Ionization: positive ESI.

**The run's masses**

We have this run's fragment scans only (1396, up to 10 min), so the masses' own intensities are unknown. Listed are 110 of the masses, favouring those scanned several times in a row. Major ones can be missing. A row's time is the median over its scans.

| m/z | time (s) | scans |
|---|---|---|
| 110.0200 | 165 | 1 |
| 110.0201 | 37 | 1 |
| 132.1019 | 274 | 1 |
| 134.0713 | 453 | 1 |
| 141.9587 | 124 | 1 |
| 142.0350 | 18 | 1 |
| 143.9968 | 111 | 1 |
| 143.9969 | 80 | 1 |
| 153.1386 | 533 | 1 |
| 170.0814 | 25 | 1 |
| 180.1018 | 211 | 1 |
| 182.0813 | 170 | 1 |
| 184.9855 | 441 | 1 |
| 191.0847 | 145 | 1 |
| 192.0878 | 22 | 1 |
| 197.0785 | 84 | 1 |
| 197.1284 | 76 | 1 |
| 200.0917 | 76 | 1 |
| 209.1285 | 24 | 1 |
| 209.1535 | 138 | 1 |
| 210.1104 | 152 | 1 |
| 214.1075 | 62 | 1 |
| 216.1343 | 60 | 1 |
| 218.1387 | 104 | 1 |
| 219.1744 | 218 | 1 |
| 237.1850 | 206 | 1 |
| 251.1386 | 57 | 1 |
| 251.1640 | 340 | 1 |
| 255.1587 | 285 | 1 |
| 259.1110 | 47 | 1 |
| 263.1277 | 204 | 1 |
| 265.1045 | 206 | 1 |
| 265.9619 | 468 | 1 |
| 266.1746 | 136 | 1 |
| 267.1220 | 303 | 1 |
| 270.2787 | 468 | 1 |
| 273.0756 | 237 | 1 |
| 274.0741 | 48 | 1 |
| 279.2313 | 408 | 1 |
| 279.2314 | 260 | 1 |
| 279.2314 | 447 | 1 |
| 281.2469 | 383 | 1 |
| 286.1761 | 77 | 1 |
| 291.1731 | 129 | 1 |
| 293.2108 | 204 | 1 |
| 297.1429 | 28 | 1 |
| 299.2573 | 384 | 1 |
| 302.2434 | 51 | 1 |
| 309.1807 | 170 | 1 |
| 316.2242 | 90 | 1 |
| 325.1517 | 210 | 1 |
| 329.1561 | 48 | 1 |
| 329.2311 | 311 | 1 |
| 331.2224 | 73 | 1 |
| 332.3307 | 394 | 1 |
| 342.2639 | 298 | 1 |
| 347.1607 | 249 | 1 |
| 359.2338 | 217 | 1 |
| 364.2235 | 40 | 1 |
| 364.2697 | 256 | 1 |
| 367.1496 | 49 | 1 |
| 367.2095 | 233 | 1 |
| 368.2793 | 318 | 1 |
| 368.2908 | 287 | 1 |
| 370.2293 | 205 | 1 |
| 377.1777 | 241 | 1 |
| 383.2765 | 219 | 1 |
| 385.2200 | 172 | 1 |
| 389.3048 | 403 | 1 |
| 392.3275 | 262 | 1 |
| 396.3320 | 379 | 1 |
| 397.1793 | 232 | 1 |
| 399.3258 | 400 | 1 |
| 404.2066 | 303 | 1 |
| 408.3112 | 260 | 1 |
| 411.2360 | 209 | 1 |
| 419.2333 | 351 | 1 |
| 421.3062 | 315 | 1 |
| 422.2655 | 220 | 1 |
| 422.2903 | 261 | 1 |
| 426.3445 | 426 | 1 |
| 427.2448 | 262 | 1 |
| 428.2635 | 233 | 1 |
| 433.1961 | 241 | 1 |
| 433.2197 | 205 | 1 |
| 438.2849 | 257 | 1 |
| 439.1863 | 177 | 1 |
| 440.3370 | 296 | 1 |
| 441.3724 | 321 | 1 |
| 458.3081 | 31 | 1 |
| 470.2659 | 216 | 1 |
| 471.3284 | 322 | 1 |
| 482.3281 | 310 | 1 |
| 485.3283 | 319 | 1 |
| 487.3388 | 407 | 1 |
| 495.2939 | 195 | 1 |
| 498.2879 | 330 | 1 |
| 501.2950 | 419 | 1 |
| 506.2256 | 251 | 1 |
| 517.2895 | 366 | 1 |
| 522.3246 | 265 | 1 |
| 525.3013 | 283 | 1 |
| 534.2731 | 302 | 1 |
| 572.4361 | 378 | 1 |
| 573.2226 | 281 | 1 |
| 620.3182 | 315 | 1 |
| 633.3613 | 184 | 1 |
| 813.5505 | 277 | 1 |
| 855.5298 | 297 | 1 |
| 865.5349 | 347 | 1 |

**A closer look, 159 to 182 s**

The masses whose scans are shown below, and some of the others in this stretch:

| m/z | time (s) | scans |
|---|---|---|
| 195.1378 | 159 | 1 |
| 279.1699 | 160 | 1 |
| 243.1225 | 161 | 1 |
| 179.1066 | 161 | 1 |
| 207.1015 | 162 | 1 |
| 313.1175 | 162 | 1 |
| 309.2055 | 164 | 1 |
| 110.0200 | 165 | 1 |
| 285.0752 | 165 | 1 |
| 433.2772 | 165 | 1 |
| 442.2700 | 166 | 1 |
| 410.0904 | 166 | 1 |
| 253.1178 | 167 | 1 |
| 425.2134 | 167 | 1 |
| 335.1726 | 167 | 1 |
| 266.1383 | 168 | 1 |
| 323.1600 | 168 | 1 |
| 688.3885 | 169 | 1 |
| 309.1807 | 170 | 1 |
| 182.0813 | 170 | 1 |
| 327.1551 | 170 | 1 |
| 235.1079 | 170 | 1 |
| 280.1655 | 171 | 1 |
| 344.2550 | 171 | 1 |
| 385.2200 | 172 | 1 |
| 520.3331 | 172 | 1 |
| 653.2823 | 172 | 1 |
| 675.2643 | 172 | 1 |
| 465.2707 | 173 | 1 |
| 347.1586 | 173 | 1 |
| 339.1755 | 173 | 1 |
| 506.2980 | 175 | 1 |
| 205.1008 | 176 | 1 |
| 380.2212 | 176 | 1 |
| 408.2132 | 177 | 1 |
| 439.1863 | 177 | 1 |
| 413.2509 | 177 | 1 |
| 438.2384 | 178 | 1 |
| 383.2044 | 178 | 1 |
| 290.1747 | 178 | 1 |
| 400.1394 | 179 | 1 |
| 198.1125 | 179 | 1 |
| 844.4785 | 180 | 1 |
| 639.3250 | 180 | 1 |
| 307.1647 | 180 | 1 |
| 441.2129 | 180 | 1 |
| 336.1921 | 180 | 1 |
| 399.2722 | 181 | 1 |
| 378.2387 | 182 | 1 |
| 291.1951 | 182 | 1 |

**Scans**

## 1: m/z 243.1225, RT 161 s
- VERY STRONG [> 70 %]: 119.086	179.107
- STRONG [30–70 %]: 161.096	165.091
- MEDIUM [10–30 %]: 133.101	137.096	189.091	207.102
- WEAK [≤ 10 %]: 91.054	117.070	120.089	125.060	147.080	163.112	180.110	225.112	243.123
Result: Likely formula C12H18O5 ([M+H]+, ion C12H19O5+).
Fragment ions: 243.123 C12H19O5+ precursor; 225.112 C12H17O4+ (H2O lost); 207.102 C12H15O3+ (2 H2O lost); 189.091 C12H13O2+ (3 H2O lost); 179.107 C11H15O2+ (CH2O2 + H2O lost); 165.091 C10H13O2+ (C2H6O3 lost); 161.096 C11H13O+; 147.080 C10H11O+; 137.096 C9H13O+; 133.101 C10H13+; 125.060 C7H9O2+; 119.086 C9H11+; 117.070 C9H9+; 91.054 C7H7+

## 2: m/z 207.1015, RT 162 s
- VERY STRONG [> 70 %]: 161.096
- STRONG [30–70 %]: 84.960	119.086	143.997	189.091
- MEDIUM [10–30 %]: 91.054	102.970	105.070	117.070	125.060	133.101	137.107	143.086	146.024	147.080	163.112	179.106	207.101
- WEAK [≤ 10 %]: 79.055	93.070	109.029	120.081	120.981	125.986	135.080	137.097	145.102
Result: Appears at about the same time as scan 1, and the two masses fit one molecule, C12H18O5, as [M+H]+ there and [M+H-2H2O]+ here. The ion is then C12H15O3+.
Fragment ions: 207.101 C12H15O3+ precursor; 189.091 C12H13O2+ (H2O lost); 179.106 C11H15O2+ (CO lost); 163.112 C11H15O+ (CO2 lost); 161.096 C11H13O+ (CH2O2 lost); 147.080 C10H11O+ (C2H4O2 lost); 143.086 C11H11+ (CH2O2 + H2O lost); 133.101 C10H13+ (C2H2O3 lost); 125.060 C7H9O2+ (C5H6O lost); 119.086 C9H11+ (C3H4O3 lost); 117.070 C9H9+ (C3H6O3 lost); 105.070 C8H9+; 93.070 C7H9+; 91.054 C7H7+; 79.055 C6H7+

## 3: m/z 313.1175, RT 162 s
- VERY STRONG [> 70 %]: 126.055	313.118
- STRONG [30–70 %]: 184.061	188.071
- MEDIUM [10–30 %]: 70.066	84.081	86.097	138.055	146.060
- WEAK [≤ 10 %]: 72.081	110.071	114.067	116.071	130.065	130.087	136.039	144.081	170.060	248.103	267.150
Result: Likely formula C17H16N2O4 ([M+H]+, ion C17H17N2O4+).
Fragment ions: 313.118 C17H17N2O4+ precursor; 188.071 C11H10NO2+; 184.061 C8H10NO4+; 170.060 C11H8NO+; 146.060 C9H8NO+; 144.081 C10H10N+; 138.055 C7H8NO2+; 136.039 C7H6NO2+; 130.065 C9H8N+; 126.055 C6H8NO2+; 116.071 C5H10NO2+; 84.081 C5H10N+; 72.081 C4H10N+; 70.066 C4H8N+
Candidates for C17H16N2O4 [M+H]+, with the chance of each: Calipyridone C, Cc1cc(O)cc(=O)n1C(Cc1c[nH]c2ccccc12)C(=O)O 50%; 2-(2,6-dihydroxyanilino)-3-(1H-indol-3-yl)propanoic acid, O=C(O)C(Cc1c[nH]c2ccccc12)Nc1c(O)cccc1O 3%; not listed 47%

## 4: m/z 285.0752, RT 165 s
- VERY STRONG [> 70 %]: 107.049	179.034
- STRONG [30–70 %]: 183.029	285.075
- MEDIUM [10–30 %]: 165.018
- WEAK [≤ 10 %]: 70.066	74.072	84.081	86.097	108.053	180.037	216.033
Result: The ion is C16H13O5+.
Fragment ions: 285.075 C16H13O5+ precursor; 183.029 C8H7O5+; 179.034 C9H7O4+; 165.018 C8H5O4+; 107.049 C7H7O+
Candidates, with the chance of each: O=C1c2ccc3c(c2OC1Cc1ccc(O)cc1)OCO3 as [M+H]+ 7%; O=C1c2c(cc(O)c(O)c2O)OCC1Cc1ccc(O)cc1 as [M+H-H2O]+ 4%; not listed 89%

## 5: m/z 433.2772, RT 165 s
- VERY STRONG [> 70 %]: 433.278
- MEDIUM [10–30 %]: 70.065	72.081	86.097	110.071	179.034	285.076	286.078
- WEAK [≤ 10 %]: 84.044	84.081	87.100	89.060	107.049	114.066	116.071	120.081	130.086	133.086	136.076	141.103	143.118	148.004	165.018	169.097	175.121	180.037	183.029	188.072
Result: Ion formula probably C18H37N6O6+. This ion alone may not settle the call.
Fragment ions: 433.278 C18H37N6O6+ precursor; 188.072 C11H10NO2+; 183.029 C8H7O5+; 179.034 C9H7O4+; 169.097 C8H13N2O2+; 165.018 C8H5O4+; 143.118 C7H15N2O+; 141.103 C7H13N2O+; 136.076 C8H10NO+; 133.086 C6H13O3+; 130.086 C6H12NO2+; 120.081 C8H10N+; 116.071 C5H10NO2+; 114.066 C4H8N3O+; 110.071 C5H8N3+; 107.049 C7H7O+; 89.060 C4H9O2+; 86.097 C5H12N+; 84.081 C5H10N+; 84.044 C4H6NO+; 72.081 C4H10N+; 70.065 C4H8N+

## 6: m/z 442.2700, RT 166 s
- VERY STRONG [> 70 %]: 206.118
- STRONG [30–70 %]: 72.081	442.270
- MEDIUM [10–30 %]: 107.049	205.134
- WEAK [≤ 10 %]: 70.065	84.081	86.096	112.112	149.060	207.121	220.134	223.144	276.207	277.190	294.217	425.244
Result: Likely formula C25H35N3O4 ([M+H]+, ion C25H36N3O4+).
Fragment ions: 442.270 C25H36N3O4+ precursor; 425.244 C25H33N2O4+ (NH3 lost); 294.217 C16H28N3O2+; 276.207 C16H26N3O+; 220.134 C13H18NO2+; 206.118 C12H16NO2+; 205.134 C12H17N2O+; 149.060 C9H9O2+; 107.049 C7H7O+; 86.096 C5H12N+; 84.081 C5H10N+; 72.081 C4H10N+; 70.065 C4H8N+
Candidates for C25H35N3O4 [M+H]+, with the chance of each: NCCCCN(CCCNC(=O)CCc1ccc(O)cc1)C(=O)CCc1ccc(O)cc1 (in silico) 17%; O=C(CCc1ccc(O)cc1)NCCCCNCCCNC(=O)CCc1ccc(O)cc1 (in silico) 3%; not listed 80%

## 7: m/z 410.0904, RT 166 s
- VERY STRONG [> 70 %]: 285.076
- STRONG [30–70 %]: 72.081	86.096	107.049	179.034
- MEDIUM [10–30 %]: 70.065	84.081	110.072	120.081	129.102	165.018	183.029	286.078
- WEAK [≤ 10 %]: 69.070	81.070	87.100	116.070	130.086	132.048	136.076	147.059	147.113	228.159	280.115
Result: Low-mass fragments fit 147.113 C6H15N2O2+, 136.076 C8H10NO+, 129.102 C6H13N2O+, 120.081 C8H10N+, 116.070 C5H10NO2+, 86.096 C5H12N+, 84.081 C5H10N+, 72.081 C4H10N+, 70.065 C4H8N+, 69.070 C5H9+. Possible markers: 120.081 (phenylalanine immonium), 86.096 (leucine or isoleucine immonium), 84.081 (lysine or pipecolate immonium).

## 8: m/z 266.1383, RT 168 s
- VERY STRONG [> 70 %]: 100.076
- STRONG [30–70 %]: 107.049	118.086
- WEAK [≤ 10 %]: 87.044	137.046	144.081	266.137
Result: The ion is C14H20NO4+.
Fragment ions: 266.137 C14H20NO4+ precursor; 144.081 C10H10N+; 118.086 C5H12NO2+; 107.049 C7H7O+; 100.076 C5H10NO+; 87.044 C4H7O2+

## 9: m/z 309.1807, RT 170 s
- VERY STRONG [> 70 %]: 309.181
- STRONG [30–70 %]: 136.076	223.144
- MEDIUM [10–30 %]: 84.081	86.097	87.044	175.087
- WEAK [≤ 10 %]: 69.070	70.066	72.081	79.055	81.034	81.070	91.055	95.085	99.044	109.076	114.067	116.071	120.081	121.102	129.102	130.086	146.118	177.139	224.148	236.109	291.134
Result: Likely formula C16H24N2O4 ([M+H]+, ion C16H25N2O4+). Class: Carboxylic acids and derivatives.
Fragment ions: 309.181 C16H25N2O4+ precursor; 223.144 C12H19N2O2+ (C4H6O2 lost); 177.139 C11H17N2+; 175.087 C10H11N2O+; 146.118 C7H16NO2+; 136.076 C8H10NO+; 130.086 C6H12NO2+; 121.102 C9H13+; 120.081 C8H10N+; 116.071 C5H10NO2+; 99.044 C5H7O2+; 91.055 C7H7+; 87.044 C4H7O2+; 86.097 C5H12N+; 84.081 C5H10N+; 81.070 C6H9+; 79.055 C6H7+; 72.081 C4H10N+; 70.066 C4H8N+; 69.070 C5H9+

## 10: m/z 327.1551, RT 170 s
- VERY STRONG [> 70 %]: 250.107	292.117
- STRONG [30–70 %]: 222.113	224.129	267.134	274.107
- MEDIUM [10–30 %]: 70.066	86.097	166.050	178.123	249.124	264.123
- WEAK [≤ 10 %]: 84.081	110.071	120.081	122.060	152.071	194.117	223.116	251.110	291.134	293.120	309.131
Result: Ion formula probably C15H23N2O6+.
Fragment ions: 292.117 C15H18NO5+ (H2O + NH3 lost); 291.134 C15H19N2O4+ (2 H2O lost); 274.107 C15H16NO4+ (2 H2O + NH3 lost); 267.134 C13H19N2O4+ (C2H4O2 lost); 264.123 C14H18NO4+ (CH5NO2 lost); 250.107 C13H16NO4+ (C2H7NO2 lost); 249.124 C13H17N2O3+ (C2H6O3 lost); 224.129 C12H18NO3+; 222.113 C12H16NO3+; 194.117 C11H16NO2+; 178.123 C11H16NO+; 166.050 C8H8NO3+; 152.071 C8H10NO2+; 122.060 C7H8NO+; 86.097 C5H12N+; 84.081 C5H10N+; 70.066 C4H8N+

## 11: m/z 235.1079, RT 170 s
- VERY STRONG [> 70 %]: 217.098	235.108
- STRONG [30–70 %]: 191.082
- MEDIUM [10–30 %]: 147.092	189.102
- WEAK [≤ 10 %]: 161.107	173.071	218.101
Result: The ion is C12H15N2O3+.
Fragment ions: 235.108 C12H15N2O3+ precursor; 217.098 C12H13N2O2+ (H2O lost); 191.082 C10H11N2O2+ (C2H4O lost); 189.102 C11H13N2O+ (CH2O2 lost); 173.071 C10H9N2O+ (C2H6O2 lost); 161.107 C10H13N2+ (C2H2O3 lost); 147.092 C9H11N2+ (C3H4O3 lost)

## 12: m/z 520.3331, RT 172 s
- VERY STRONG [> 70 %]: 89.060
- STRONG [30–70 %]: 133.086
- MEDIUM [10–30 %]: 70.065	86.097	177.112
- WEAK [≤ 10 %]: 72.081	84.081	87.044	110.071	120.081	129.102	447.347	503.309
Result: The ion is C22H50NO12+. Class: Organooxygen compounds.
Fragment ions: 503.309 C22H47O12+ (NH3 lost); 177.112 C8H17O4+; 133.086 C6H13O3+; 89.060 C4H9O2+; 87.044 C4H7O2+

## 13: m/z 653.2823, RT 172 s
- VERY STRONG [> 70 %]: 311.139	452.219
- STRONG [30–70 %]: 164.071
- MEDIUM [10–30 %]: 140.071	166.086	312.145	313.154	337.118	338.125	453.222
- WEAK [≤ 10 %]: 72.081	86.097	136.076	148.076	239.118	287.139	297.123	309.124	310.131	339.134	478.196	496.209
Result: Level 4: C36H39F3N2O6 | [M+H]+.
Fragment ions: 312.145 C15H22NO6+; 311.139 C18H19N2O3+; 287.139 C16H19N2O3+; 166.086 C9H12NO2+; 164.071 C9H10NO2+; 148.076 C9H10NO+; 140.071 C7H10NO2+

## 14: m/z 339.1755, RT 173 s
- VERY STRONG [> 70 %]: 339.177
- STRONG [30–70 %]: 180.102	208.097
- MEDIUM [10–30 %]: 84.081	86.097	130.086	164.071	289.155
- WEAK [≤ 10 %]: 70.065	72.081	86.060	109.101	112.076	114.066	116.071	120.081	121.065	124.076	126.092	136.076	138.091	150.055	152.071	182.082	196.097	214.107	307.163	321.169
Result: Formula only (level 4): C13H26N2O8, [M+H]+.
Fragment ions: 339.177 C13H27N2O8+ precursor; 214.107 C10H16NO4+; 208.097 C11H14NO3+; 196.097 C10H14NO3+; 182.082 C9H12NO3+; 180.102 C10H14NO2+; 164.071 C9H10NO2+; 152.071 C8H10NO2+; 150.055 C8H8NO2+; 138.091 C8H12NO+; 136.076 C8H10NO+; 130.086 C6H12NO2+; 126.092 C7H12NO+; 124.076 C7H10NO+; 121.065 C8H9O+; 120.081 C8H10N+; 116.071 C5H10NO2+; 112.076 C6H10NO+; 109.101 C8H13+; 86.097 C5H12N+; 86.060 C4H8NO+; 84.081 C5H10N+; 72.081 C4H10N+; 70.065 C4H8N+

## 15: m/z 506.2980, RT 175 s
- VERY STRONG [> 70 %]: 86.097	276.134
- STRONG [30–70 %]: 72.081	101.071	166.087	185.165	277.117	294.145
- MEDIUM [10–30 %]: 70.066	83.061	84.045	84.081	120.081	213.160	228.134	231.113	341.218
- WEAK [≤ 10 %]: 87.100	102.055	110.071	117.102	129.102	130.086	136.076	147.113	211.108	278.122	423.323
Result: Likely formula C25H39N5O6 ([M+H]+, ion C25H40N5O6+). Class: Polypeptides.
Fragment ions: 341.218 C16H29N4O4+; 294.145 C14H20N3O4+; 276.134 C14H18N3O3+; 231.113 C13H15N2O2+; 228.134 C10H18N3O3+; 213.160 C11H21N2O2+; 211.108 C10H15N2O3+; 185.165 C10H21N2O+; 166.087 C9H12NO2+; 136.076 C8H10NO+; 130.086 C6H12NO2+; 129.102 C6H13N2O+; 120.081 C8H10N+; 117.102 C5H13N2O+; 110.071 C5H8N3+; 102.055 C4H8NO2+; 101.071 C4H9N2O+; 86.097 C5H12N+; 84.081 C5H10N+; 84.045 C4H6NO+; 83.061 C4H7N2+; 72.081 C4H10N+; 70.066 C4H8N+
Candidates for C25H39N5O6 [M+H]+, with the chance of each: CCC(C)C(N)C(=O)NC(C(=O)NC(CCC(N)=O)C(=O)NC(Cc1ccccc1)C(=O)O)C(C)C (in silico) 20%; not listed 80%

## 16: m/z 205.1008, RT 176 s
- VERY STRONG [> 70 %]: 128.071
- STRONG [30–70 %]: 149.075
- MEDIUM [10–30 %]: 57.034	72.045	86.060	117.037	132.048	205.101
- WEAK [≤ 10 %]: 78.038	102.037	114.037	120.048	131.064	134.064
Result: Likely formula C8H16N2O2S ([M+H]+, ion C8H17N2O2S+).
Fragment ions: 205.101 C8H17N2O2S+ precursor; 149.075 C5H13N2OS+ (C3H4O lost); 134.064 C5H12NOS+ (C3H5NO lost); 132.048 C5H10NOS+ (C3H7NO lost); 131.064 C5H11N2S+ (C3H6O2 lost); 128.071 C6H10NO2+ (C2H7NS lost); 120.048 C4H10NOS+ (C4H7NO lost); 117.037 C5H9OS+ (C3H8N2O lost); 114.037 C5H8NS+ (C3H9NO2 lost); 102.037 C4H8NS+; 86.060 C4H8NO+; 78.038 C2H8NS+; 72.045 C3H6NO+; 57.034 C3H5O+
Candidates for C8H16N2O2S [M+H]+, with the chance of each: CCC(=O)NCCC(=O)NCCS (in silico) 10%; not listed 90%

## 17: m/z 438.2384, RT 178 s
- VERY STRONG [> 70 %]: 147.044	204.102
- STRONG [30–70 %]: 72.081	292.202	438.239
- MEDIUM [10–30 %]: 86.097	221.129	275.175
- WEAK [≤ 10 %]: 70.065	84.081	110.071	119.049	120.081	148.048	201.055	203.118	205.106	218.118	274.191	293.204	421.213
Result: Level 3: C25H31N3O4 | [M+H]+ | Dicoumaroyl Spermidine or isomer | O=C(C=Cc1ccc(O)cc1)NCCCCNCCCNC(=O)C=Cc1ccc(O)cc1. Belongs to Benzenoids / Benzene and substituted derivatives.
Fragment ions: 438.239 C25H32N3O4+ precursor; 421.213 C25H29N2O4+ (NH3 lost); 292.202 C16H26N3O2+; 275.175 C16H23N2O2+; 274.191 C16H24N3O+; 221.129 C12H17N2O2+; 204.102 C12H14NO2+; 203.118 C12H15N2O+; 147.044 C9H7O2+; 119.049 C8H7O+; 72.081 C4H10N+

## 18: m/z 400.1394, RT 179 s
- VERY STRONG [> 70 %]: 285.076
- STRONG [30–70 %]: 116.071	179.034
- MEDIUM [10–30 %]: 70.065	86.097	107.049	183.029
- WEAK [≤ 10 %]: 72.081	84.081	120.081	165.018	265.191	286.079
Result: Likely formula C21H21NO7 ([M+H]+, ion C21H22NO7+).
Fragment ions: 285.076 C16H13O5+; 183.029 C8H7O5+; 179.034 C9H7O4+; 165.018 C8H5O4+; 120.081 C8H10N+; 116.071 C5H10NO2+; 107.049 C7H7O+; 86.097 C5H12N+; 84.081 C5H10N+; 72.081 C4H10N+; 70.065 C4H8N+

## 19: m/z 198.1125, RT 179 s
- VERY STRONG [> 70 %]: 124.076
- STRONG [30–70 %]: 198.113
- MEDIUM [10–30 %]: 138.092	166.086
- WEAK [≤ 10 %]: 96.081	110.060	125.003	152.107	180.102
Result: Likely formula C10H15NO3 ([M+H]+, ion C10H16NO3+).
Fragment ions: 198.113 C10H16NO3+ precursor; 180.102 C10H14NO2+ (H2O lost); 166.086 C9H12NO2+ (CH4O lost); 152.107 C9H14NO+ (CH2O2 lost); 138.092 C8H12NO+ (C2H4O2 lost); 124.076 C7H10NO+ (C3H6O2 lost); 110.060 C6H8NO+ (C4H8O2 lost); 96.081 C6H10N+

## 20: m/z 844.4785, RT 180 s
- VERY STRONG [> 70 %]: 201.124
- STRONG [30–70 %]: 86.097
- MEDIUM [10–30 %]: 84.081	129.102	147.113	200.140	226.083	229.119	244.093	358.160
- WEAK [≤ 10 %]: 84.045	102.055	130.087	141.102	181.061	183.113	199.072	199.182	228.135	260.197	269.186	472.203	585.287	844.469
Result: Likely formula C37H65N9O13 ([M+H]+, ion C37H66N9O13+).
Fragment ions: 844.469 C37H66N9O13+ precursor; 269.186 C14H25N2O3+; 260.197 C12H26N3O3+; 244.093 C9H14N3O5+; 228.135 C10H18N3O3+; 201.124 C9H17N2O3+; 200.140 C9H18N3O2+; 199.072 C8H11N2O4+; 183.113 C9H15N2O2+; 181.061 C8H9N2O3+; 147.113 C6H15N2O2+; 141.102 C7H13N2O+; 130.087 C6H12NO2+; 129.102 C6H13N2O+; 102.055 C4H8NO2+; 86.097 C5H12N+; 84.081 C5H10N+; 84.045 C4H6NO+

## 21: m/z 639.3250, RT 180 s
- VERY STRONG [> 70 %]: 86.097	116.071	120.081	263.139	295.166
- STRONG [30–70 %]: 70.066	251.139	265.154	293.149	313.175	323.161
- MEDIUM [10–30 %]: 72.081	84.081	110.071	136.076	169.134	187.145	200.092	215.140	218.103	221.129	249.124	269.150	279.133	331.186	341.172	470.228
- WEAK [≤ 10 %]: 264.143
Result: Likely formula C30H46N4O11 ([M+H]+, ion C30H47N4O11+).
Fragment ions: 341.172 C16H25N2O6+; 331.186 C15H27N2O6+; 323.161 C16H23N2O5+; 313.175 C15H25N2O5+; 295.166 C15H23N2O4+; 293.149 C15H21N2O4+; 279.133 C14H19N2O4+; 269.150 C13H21N2O4+; 265.154 C14H21N2O3+; 263.139 C14H19N2O3+; 251.139 C13H19N2O3+; 249.124 C13H17N2O3+; 221.129 C12H17N2O2+; 218.103 C9H16NO5+; 215.140 C10H19N2O3+; 200.092 C9H14NO4+; 187.145 C9H19N2O2+; 169.134 C9H17N2O+; 136.076 C8H10NO+; 120.081 C8H10N+; 116.071 C5H10NO2+; 110.071 C5H8N3+; 86.097 C5H12N+; 84.081 C5H10N+; 72.081 C4H10N+; 70.066 C4H8N+
Candidates for C30H46N4O11 [M+H]+, with the chance of each: CC(C)CC(NC(=O)C(NCC(=O)C(O)C(O)C(O)CO)C(C)O)C(=O)NC(Cc1ccccc1)C(=O)N1CCCC1C(=O)O (in silico) 18%; not listed 82%

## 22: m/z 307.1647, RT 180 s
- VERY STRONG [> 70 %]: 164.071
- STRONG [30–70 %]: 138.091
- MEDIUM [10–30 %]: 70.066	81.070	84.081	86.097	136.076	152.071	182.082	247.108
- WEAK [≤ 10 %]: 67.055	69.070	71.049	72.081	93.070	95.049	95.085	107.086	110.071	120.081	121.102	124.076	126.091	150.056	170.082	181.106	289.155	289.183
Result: Ion formula probably C16H23N2O4+.
Fragment ions: 289.155 C16H21N2O3+ (H2O lost); 247.108 C13H15N2O3+ (C3H8O lost); 182.082 C9H12NO3+; 170.082 C8H12NO3+; 164.071 C9H10NO2+; 152.071 C8H10NO2+; 138.091 C8H12NO+; 136.076 C8H10NO+; 126.091 C7H12NO+; 124.076 C7H10NO+; 95.085 C7H11+; 86.097 C5H12N+; 84.081 C5H10N+; 81.070 C6H9+; 72.081 C4H10N+; 70.066 C4H8N+; 67.055 C5H7+

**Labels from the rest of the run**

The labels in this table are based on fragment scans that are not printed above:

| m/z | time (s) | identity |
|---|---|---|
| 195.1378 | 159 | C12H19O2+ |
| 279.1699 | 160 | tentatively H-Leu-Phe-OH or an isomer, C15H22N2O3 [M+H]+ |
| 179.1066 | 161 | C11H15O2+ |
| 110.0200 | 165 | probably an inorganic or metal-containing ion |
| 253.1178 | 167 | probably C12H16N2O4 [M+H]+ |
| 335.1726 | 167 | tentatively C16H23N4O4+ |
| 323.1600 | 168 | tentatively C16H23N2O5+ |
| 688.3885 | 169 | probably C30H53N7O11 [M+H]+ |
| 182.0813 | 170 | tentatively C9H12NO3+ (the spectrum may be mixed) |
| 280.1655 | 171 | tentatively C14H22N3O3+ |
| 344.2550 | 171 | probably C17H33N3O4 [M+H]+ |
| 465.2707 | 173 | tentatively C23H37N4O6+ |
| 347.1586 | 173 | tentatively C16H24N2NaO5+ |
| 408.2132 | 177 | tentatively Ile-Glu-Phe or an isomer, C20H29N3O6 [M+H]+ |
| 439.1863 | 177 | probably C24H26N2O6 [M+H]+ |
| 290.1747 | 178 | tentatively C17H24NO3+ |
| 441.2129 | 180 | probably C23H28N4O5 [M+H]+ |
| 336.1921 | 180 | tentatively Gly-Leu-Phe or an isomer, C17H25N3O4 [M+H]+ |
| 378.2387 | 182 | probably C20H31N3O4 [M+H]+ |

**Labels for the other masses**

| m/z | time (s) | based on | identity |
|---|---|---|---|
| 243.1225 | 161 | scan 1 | probably C12H18O5 [M+H]+ |
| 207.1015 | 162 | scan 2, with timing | probably [M+H-2H2O]+ of the molecule that gives 243.1225 (C12H18O5) |
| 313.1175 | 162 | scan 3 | probably C17H16N2O4 [M+H]+ |
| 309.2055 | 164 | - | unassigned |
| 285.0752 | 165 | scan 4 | C16H13O5+ |
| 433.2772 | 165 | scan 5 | tentatively C18H37N6O6+ |
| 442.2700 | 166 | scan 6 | probably C25H35N3O4 [M+H]+ |
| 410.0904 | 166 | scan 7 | unassigned |
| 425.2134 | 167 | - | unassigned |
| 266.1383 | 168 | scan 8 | C14H20NO4+ |
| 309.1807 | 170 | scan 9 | probably C16H24N2O4 [M+H]+ |
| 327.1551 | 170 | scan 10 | tentatively C15H23N2O6+ |
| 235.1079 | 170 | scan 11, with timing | probably [M+H-H2O]+ of the molecule that gives 253.1178 (C12H16N2O4) |
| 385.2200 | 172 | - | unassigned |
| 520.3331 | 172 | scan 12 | C22H50NO12+ |
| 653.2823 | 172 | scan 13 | probably C36H39F3N2O6 [M+H]+ |
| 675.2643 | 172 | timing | probably [M+Na]+ of the molecule that gives 653.2823 (C36H39F3N2O6) |
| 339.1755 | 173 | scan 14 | probably C13H26N2O8 [M+H]+ |
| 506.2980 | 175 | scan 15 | probably C25H39N5O6 [M+H]+ |
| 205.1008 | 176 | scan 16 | probably C8H16N2O2S [M+H]+ |
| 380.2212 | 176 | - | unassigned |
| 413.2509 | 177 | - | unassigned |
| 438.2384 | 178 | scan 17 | tentatively Dicoumaroyl Spermidine or an isomer, C25H31N3O4 [M+H]+ |
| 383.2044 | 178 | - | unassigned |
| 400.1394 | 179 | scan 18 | probably C21H21NO7 [M+H]+ |
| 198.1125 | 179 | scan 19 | probably C10H15NO3 [M+H]+ |
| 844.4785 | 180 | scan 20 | probably C37H65N9O13 [M+H]+ |
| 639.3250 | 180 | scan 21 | probably C30H46N4O11 [M+H]+ |
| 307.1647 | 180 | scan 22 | tentatively C16H23N2O4+ |
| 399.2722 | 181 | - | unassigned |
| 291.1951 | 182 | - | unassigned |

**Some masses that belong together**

- At 161 s, 2 masses probably come from one molecule, C12H18O5: 243.1225 [M+H]+ and 207.1015 [M+H-2H2O]+.
- At 167 s, 2 masses probably come from one molecule, C12H16N2O4: 253.1178 [M+H]+ and 235.1079 [M+H-H2O]+.
- At 172 s, 2 masses probably come from one molecule, C36H39F3N2O6: 653.2823 [M+H]+ and 675.2643 [M+Na]+.